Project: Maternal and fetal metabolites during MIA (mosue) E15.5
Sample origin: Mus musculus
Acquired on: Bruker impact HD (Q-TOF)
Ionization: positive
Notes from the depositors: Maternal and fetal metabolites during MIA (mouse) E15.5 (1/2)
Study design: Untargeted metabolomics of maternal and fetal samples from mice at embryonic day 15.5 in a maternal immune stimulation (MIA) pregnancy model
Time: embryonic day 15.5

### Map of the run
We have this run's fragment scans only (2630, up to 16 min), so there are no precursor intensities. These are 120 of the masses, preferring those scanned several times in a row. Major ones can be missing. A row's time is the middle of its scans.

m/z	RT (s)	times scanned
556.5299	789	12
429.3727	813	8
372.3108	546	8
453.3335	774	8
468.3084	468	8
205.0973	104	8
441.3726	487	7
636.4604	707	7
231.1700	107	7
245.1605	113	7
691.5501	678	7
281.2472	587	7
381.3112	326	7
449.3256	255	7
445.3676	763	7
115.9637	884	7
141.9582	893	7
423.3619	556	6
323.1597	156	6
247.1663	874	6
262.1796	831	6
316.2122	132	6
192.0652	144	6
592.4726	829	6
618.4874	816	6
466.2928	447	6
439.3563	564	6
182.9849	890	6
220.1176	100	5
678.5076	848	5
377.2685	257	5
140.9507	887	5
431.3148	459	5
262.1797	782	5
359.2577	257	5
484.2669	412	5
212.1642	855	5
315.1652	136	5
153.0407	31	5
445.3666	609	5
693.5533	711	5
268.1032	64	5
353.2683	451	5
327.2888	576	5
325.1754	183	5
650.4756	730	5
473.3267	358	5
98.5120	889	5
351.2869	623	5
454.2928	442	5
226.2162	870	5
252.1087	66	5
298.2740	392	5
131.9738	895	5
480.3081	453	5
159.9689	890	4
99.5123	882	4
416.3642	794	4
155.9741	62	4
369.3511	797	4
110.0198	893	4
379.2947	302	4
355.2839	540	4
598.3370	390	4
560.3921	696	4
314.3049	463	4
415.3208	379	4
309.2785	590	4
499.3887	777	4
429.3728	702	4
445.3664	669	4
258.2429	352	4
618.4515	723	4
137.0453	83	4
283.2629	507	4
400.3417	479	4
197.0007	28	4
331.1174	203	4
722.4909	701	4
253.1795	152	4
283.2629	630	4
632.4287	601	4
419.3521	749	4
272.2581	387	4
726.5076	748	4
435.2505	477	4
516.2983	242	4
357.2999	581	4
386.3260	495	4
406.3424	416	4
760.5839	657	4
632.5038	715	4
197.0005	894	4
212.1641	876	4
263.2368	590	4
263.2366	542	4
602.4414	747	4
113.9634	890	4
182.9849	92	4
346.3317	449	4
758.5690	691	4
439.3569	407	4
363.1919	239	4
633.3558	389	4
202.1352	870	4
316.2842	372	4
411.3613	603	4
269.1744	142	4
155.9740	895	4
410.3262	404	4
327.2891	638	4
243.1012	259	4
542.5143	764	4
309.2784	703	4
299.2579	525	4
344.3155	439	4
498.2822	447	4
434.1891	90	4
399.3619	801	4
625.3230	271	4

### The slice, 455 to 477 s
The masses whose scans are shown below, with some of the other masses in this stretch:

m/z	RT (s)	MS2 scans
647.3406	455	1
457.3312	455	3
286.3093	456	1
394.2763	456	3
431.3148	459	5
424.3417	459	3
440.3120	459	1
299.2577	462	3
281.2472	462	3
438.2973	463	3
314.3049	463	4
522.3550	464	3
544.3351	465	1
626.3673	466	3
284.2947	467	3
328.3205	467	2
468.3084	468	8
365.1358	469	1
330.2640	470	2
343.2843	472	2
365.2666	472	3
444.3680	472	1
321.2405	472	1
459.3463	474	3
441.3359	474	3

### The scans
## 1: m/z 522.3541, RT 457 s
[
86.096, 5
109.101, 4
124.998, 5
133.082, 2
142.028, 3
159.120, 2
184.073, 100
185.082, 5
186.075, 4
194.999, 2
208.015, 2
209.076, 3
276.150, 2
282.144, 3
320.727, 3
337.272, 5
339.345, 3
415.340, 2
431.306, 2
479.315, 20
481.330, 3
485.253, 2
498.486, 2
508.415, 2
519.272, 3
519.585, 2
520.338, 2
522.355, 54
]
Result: The ion is C26H53NO7P+. Confidence 0.98. Likely class: Glycerophospholipids.
Assigned peaks: 86.096: C5H12N+ | 184.073: C5H15NO4P+ | 337.272: C21H37O3+ | 522.355: C26H53NO7P+ precursor

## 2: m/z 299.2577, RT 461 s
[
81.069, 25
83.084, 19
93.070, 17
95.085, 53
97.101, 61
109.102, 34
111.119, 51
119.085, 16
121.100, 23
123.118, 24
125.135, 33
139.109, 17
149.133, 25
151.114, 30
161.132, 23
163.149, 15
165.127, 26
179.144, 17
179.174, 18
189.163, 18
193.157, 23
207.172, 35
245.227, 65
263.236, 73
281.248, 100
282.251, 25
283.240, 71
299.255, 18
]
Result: The ion is C18H35O3+. Confidence 1.00.
Assigned peaks: 81.069: C6H9+ | 93.070: C7H9+ | 95.085: C7H11+ | 97.101: C7H13+ | 109.102: C8H13+ | 119.085: C9H11+ | 121.100: C9H13+ | 149.133: C11H17+ | 161.132: C12H17+ | 245.227: C18H29+ (3 H2O lost) | 263.236: C18H31O+ (2 H2O lost) | 281.248: C18H33O2+ (H2O lost) | 299.255: C18H35O3+ precursor

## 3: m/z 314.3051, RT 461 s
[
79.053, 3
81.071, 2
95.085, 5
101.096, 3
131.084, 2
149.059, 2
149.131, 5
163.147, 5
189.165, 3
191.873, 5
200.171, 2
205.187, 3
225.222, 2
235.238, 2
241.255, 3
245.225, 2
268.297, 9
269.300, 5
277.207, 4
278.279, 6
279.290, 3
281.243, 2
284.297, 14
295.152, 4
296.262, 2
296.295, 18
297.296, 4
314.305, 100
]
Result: C19H40NO2+; most likely C19H39NO2 as [M+H]+. No structure assigned.

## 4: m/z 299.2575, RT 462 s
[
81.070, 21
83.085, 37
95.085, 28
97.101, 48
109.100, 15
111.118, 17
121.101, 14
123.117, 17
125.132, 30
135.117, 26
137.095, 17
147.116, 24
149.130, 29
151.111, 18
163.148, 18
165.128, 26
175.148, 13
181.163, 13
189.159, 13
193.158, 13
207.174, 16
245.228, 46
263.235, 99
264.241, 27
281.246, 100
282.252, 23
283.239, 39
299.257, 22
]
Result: The ion is C18H35O3+. Confidence 1.00.
Assigned peaks: 81.070: C6H9+ | 83.085: C6H11+ | 95.085: C7H11+ | 97.101: C7H13+ | 109.100: C8H13+ | 121.101: C9H13+ | 123.117: C9H15+ | 125.132: C9H17+ | 135.117: C10H15+ | 137.095: C9H13O+ | 147.116: C11H15+ | 151.111: C10H15O+ | 163.148: C12H19+ | 281.246: C18H33O2+ (H2O lost) | 299.257: C18H35O3+ precursor

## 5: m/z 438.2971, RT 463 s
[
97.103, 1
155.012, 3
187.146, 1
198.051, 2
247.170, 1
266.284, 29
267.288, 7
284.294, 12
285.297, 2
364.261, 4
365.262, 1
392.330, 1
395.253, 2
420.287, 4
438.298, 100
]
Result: C21H45NO6P+; most likely C21H44NO6P as [M+H]+. No structure assigned. Confidence 0.97.
Assigned peaks: 198.051: C5H13NO5P+ | 266.284: C18H36N+ | 284.294: C18H38NO+ | 364.261: C18H39NO4P+ (C3H6O2 lost) | 420.287: C21H43NO5P+ (H2O lost) | 438.298: C21H45NO6P+ precursor

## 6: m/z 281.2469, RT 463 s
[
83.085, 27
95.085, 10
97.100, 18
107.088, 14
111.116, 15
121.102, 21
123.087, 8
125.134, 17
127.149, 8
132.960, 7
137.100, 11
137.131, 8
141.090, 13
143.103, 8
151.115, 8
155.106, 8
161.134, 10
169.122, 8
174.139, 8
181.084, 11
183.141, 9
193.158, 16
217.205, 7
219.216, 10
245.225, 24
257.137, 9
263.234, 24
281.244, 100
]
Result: Neutral losses: 2 H2O to 245.225. By mass alone: 169.122 C10H17O2+, 97.100 C7H13+, 95.085 C7H11+.

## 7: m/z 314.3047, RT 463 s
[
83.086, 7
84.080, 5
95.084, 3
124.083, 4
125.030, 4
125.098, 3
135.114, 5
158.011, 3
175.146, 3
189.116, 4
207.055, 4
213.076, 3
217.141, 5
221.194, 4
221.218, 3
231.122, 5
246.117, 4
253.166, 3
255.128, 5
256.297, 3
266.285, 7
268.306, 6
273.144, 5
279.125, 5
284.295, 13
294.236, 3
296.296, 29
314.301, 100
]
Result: Neutral losses: CH2O to 284.295. By mass alone: 83.086 C6H11+.

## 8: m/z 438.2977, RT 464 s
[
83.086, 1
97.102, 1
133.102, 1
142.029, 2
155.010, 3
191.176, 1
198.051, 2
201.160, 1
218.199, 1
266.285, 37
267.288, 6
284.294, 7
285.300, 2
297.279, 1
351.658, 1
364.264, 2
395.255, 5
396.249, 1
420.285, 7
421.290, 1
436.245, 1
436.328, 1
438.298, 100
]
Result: C21H45NO6P+; most likely C21H44NO6P as [M+H]+. No structure assigned. Confidence 0.93. Likely class: Glycerophospholipids.
Assigned peaks: 155.010: C3H8O5P+ | 266.285: C18H36N+ | 284.294: C18H38NO+ | 395.255: C19H40O6P+ (C2H5N lost) | 438.298: C21H45NO6P+ precursor

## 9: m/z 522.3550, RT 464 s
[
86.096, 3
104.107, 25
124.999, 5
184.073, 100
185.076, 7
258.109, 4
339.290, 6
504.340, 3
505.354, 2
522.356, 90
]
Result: Level 3: LPC 18:1 | C26H52NO7P | [M+H]+. The chain is known only by its carbons and double bonds.
Assigned peaks: 104.107: C5H14NO+ | 124.999: C2H6O4P+ | 184.073: C5H15NO4P+ | 339.290: C21H39O3+ | 522.356: C26H53NO7P+ precursor

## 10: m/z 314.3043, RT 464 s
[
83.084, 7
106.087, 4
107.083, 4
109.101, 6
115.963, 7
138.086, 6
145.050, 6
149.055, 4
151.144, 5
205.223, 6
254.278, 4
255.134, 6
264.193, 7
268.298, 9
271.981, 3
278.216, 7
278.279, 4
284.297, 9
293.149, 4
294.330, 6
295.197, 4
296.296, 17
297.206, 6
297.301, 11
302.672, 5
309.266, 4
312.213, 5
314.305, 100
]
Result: The ion is C19H40NO2+. A better scan would help confirm this.

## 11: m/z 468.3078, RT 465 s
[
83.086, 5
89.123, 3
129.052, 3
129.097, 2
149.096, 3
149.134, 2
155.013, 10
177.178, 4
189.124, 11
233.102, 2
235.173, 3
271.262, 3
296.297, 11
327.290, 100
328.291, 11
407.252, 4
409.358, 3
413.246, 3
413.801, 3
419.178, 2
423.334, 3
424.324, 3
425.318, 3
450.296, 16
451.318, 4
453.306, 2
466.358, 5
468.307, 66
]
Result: Lipid: LPE 17:0 (C22H46NO7P, [M+H]+). The spectrum gives chain length, not branching or attachment site.
Assigned peaks: 83.086: C6H11+ | 327.290: C20H39O3+ | 450.296: C22H45NO6P+ (H2O lost) | 468.307: C22H47NO7P+ precursor

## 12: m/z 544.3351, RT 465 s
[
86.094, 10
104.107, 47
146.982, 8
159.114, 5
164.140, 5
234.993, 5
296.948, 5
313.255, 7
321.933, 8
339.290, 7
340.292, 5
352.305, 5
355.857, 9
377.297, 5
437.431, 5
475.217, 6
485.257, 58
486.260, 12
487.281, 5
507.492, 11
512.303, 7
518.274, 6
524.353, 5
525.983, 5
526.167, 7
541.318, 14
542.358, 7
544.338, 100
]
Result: Comes out with scan 9, and the two masses fit one molecule, C26H52NO7P, as [M+H]+ there and [M+Na]+ here. That would make the ion C26H52NNaO7P+.

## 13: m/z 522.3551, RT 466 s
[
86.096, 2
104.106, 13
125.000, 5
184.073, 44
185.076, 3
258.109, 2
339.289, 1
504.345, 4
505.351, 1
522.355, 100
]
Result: Lipid: LPC 18:1 (C26H52NO7P, [M+H]+).
Assigned peaks: 86.096: C5H12N+ | 104.106: C5H14NO+ | 125.000: C2H6O4P+ | 184.073: C5H15NO4P+ | 258.109: C8H21NO6P+ | 504.345: C26H51NO6P+ (H2O lost) | 522.355: C26H53NO7P+ precursor

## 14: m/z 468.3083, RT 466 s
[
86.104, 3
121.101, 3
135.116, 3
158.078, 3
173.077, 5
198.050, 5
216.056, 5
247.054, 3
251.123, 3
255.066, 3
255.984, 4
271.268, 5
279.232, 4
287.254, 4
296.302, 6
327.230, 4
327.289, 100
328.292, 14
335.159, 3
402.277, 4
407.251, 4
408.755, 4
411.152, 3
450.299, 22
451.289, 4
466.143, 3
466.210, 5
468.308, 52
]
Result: [M+H]+ of LPE 17:0, C22H46NO7P (rule-based lipid annotation).
Assigned peaks: 327.289: C20H39O3+ | 450.299: C22H45NO6P+ (H2O lost) | 468.308: C22H47NO7P+ precursor

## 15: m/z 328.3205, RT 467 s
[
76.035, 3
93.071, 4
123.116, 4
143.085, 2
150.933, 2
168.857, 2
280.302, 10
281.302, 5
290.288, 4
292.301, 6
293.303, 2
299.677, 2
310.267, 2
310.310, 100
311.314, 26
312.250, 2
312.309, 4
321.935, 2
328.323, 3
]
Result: C20H42NO2+; most likely C20H41NO2 as [M+H]+. No structure assigned. Confidence 0.85.
Possible structures for C20H41NO2 [M+H]+ (probability): N,N-Dimethylsphingosine, CCCCCCCCCCCCCC=CC(O)C(CO)N(C)C 0.14 | 2-(methylamino)nonadec-4-ene-1,3-diol, CCCCCCCCCCCCCCC=CC(O)C(CO)NC 0.04 | other 0.82
Assigned peaks: 310.310: C20H40NO+ (H2O lost) | 328.323: C20H42NO2+ precursor

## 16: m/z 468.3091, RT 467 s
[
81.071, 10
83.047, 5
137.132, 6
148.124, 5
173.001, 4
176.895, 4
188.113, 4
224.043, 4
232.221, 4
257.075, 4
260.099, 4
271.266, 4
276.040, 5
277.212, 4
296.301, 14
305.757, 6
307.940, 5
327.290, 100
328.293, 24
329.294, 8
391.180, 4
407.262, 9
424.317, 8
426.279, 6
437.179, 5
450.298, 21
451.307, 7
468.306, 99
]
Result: Fragments are those of a lysophosphatidylethanolamine. Mass fits LPE 17:0, C22H46NO7P, as [M+H]+.
Assigned peaks: 81.071: C6H9+ | 137.132: C10H17+ | 327.290: C20H39O3+ | 424.317: C21H47NO5P+ (CO2 lost) | 450.298: C22H45NO6P+ (H2O lost) | 468.306: C22H47NO7P+ precursor

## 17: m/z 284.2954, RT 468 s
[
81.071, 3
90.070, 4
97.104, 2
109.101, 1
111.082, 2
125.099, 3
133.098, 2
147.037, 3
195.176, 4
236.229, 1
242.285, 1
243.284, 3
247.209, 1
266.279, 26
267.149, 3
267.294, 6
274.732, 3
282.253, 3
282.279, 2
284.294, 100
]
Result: Tentative composition C18H38NO+.

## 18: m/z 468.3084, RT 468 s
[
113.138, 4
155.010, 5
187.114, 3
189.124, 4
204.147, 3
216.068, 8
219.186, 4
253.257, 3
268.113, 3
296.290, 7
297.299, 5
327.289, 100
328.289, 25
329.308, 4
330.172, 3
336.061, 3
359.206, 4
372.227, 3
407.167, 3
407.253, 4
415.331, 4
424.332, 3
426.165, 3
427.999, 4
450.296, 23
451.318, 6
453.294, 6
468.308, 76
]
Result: Lipid: LPE 17:0 (C22H46NO7P, [M+H]+).
Assigned peaks: 155.010: C3H8O5P+ | 327.289: C20H39O3+ | 407.253: C20H40O6P+ (C2H7NO lost) | 450.296: C22H45NO6P+ (H2O lost) | 468.308: C22H47NO7P+ precursor

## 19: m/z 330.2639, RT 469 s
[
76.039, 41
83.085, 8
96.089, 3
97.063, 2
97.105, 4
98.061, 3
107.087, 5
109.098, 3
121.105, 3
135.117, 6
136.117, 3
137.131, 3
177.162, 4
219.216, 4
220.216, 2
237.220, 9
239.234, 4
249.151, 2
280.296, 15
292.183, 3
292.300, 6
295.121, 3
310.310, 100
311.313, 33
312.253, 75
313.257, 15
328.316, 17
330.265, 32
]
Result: The ion is C18H36NO4+. Much of the strong signal is not assigned to this ion.

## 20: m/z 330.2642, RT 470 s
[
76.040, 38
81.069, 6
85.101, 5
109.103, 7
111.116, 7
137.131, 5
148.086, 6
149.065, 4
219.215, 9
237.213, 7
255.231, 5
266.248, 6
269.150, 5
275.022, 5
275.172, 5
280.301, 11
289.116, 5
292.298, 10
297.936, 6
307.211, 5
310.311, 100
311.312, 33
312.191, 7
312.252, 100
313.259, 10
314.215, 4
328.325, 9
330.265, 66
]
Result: By mass alone: 148.086 C8H10N3+, 111.116 C8H15+, 76.040 C2H6NO2+.

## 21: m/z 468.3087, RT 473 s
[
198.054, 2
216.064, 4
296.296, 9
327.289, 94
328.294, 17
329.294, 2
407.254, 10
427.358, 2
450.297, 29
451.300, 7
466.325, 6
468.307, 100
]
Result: Lipid: LPE 17:0 (C22H46NO7P, [M+H]+).
Assigned peaks: 327.289: C20H39O3+ | 407.254: C20H40O6P+ (C2H7NO lost) | 450.297: C22H45NO6P+ (H2O lost) | 468.307: C22H47NO7P+ precursor

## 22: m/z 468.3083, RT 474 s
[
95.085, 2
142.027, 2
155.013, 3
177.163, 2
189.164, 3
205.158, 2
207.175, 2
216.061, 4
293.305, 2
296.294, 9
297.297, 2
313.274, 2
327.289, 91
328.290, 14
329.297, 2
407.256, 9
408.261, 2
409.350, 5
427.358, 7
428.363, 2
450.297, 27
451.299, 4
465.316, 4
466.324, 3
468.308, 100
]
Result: Level 3: LPE 17:0 | C22H46NO7P | [M+H]+.
Assigned peaks: 296.294: C19H38NO+ | 327.289: C20H39O3+ | 407.256: C20H40O6P+ (C2H7NO lost) | 450.297: C22H45NO6P+ (H2O lost) | 468.308: C22H47NO7P+ precursor

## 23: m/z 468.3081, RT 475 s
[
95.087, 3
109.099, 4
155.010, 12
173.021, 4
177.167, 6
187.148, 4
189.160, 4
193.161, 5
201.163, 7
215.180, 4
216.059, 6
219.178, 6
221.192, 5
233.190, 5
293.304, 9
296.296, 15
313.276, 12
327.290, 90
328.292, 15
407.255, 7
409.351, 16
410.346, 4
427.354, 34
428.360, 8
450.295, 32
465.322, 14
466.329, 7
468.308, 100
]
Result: Level 3: LPE 17:0 | C22H46NO7P | [M+H]+.
Assigned peaks: 155.010: C3H8O5P+ | 201.163: C15H21+ | 233.190: C16H25O+ | 327.290: C20H39O3+ | 407.255: C20H40O6P+ (C2H7NO lost) | 468.308: C22H47NO7P+ precursor

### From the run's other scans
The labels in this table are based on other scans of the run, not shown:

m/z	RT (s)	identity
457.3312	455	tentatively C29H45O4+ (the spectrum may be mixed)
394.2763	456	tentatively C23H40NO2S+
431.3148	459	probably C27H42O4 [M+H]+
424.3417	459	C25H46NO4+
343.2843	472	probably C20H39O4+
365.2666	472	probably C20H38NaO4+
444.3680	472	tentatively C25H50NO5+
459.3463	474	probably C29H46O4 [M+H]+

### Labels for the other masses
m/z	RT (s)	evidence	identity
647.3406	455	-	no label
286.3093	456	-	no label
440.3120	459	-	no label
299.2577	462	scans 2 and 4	C18H35O3+
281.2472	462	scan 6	no label
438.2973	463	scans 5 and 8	probably C21H44NO6P [M+H]+
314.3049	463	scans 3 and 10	probably C19H39NO2 [M+H]+
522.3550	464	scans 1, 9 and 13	LPC 18:1, C26H52NO7P [M+H]+
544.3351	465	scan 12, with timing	probably [M+Na]+ of the molecule that gives 522.3550 (LPC 18:1)
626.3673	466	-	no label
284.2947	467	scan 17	tentatively C18H38NO+
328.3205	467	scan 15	probably C20H41NO2 [M+H]+
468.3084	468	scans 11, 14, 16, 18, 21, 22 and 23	LPE 17:0, C22H46NO7P [M+H]+
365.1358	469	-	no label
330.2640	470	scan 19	probably C18H36NO4+ (the spectrum may be mixed)
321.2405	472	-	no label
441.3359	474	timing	probably [M+H-H2O]+ of the molecule that gives 459.3463 (C29H46O4)

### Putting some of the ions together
- At 464 s, 2 masses probably come from one molecule, LPC 18:1 (C26H52NO7P): 522.3550 [M+H]+ and 544.3351 [M+Na]+.
- At 474 s, 2 masses probably come from one molecule, C29H46O4: 459.3463 [M+H]+ and 441.3359 [M+H-H2O]+.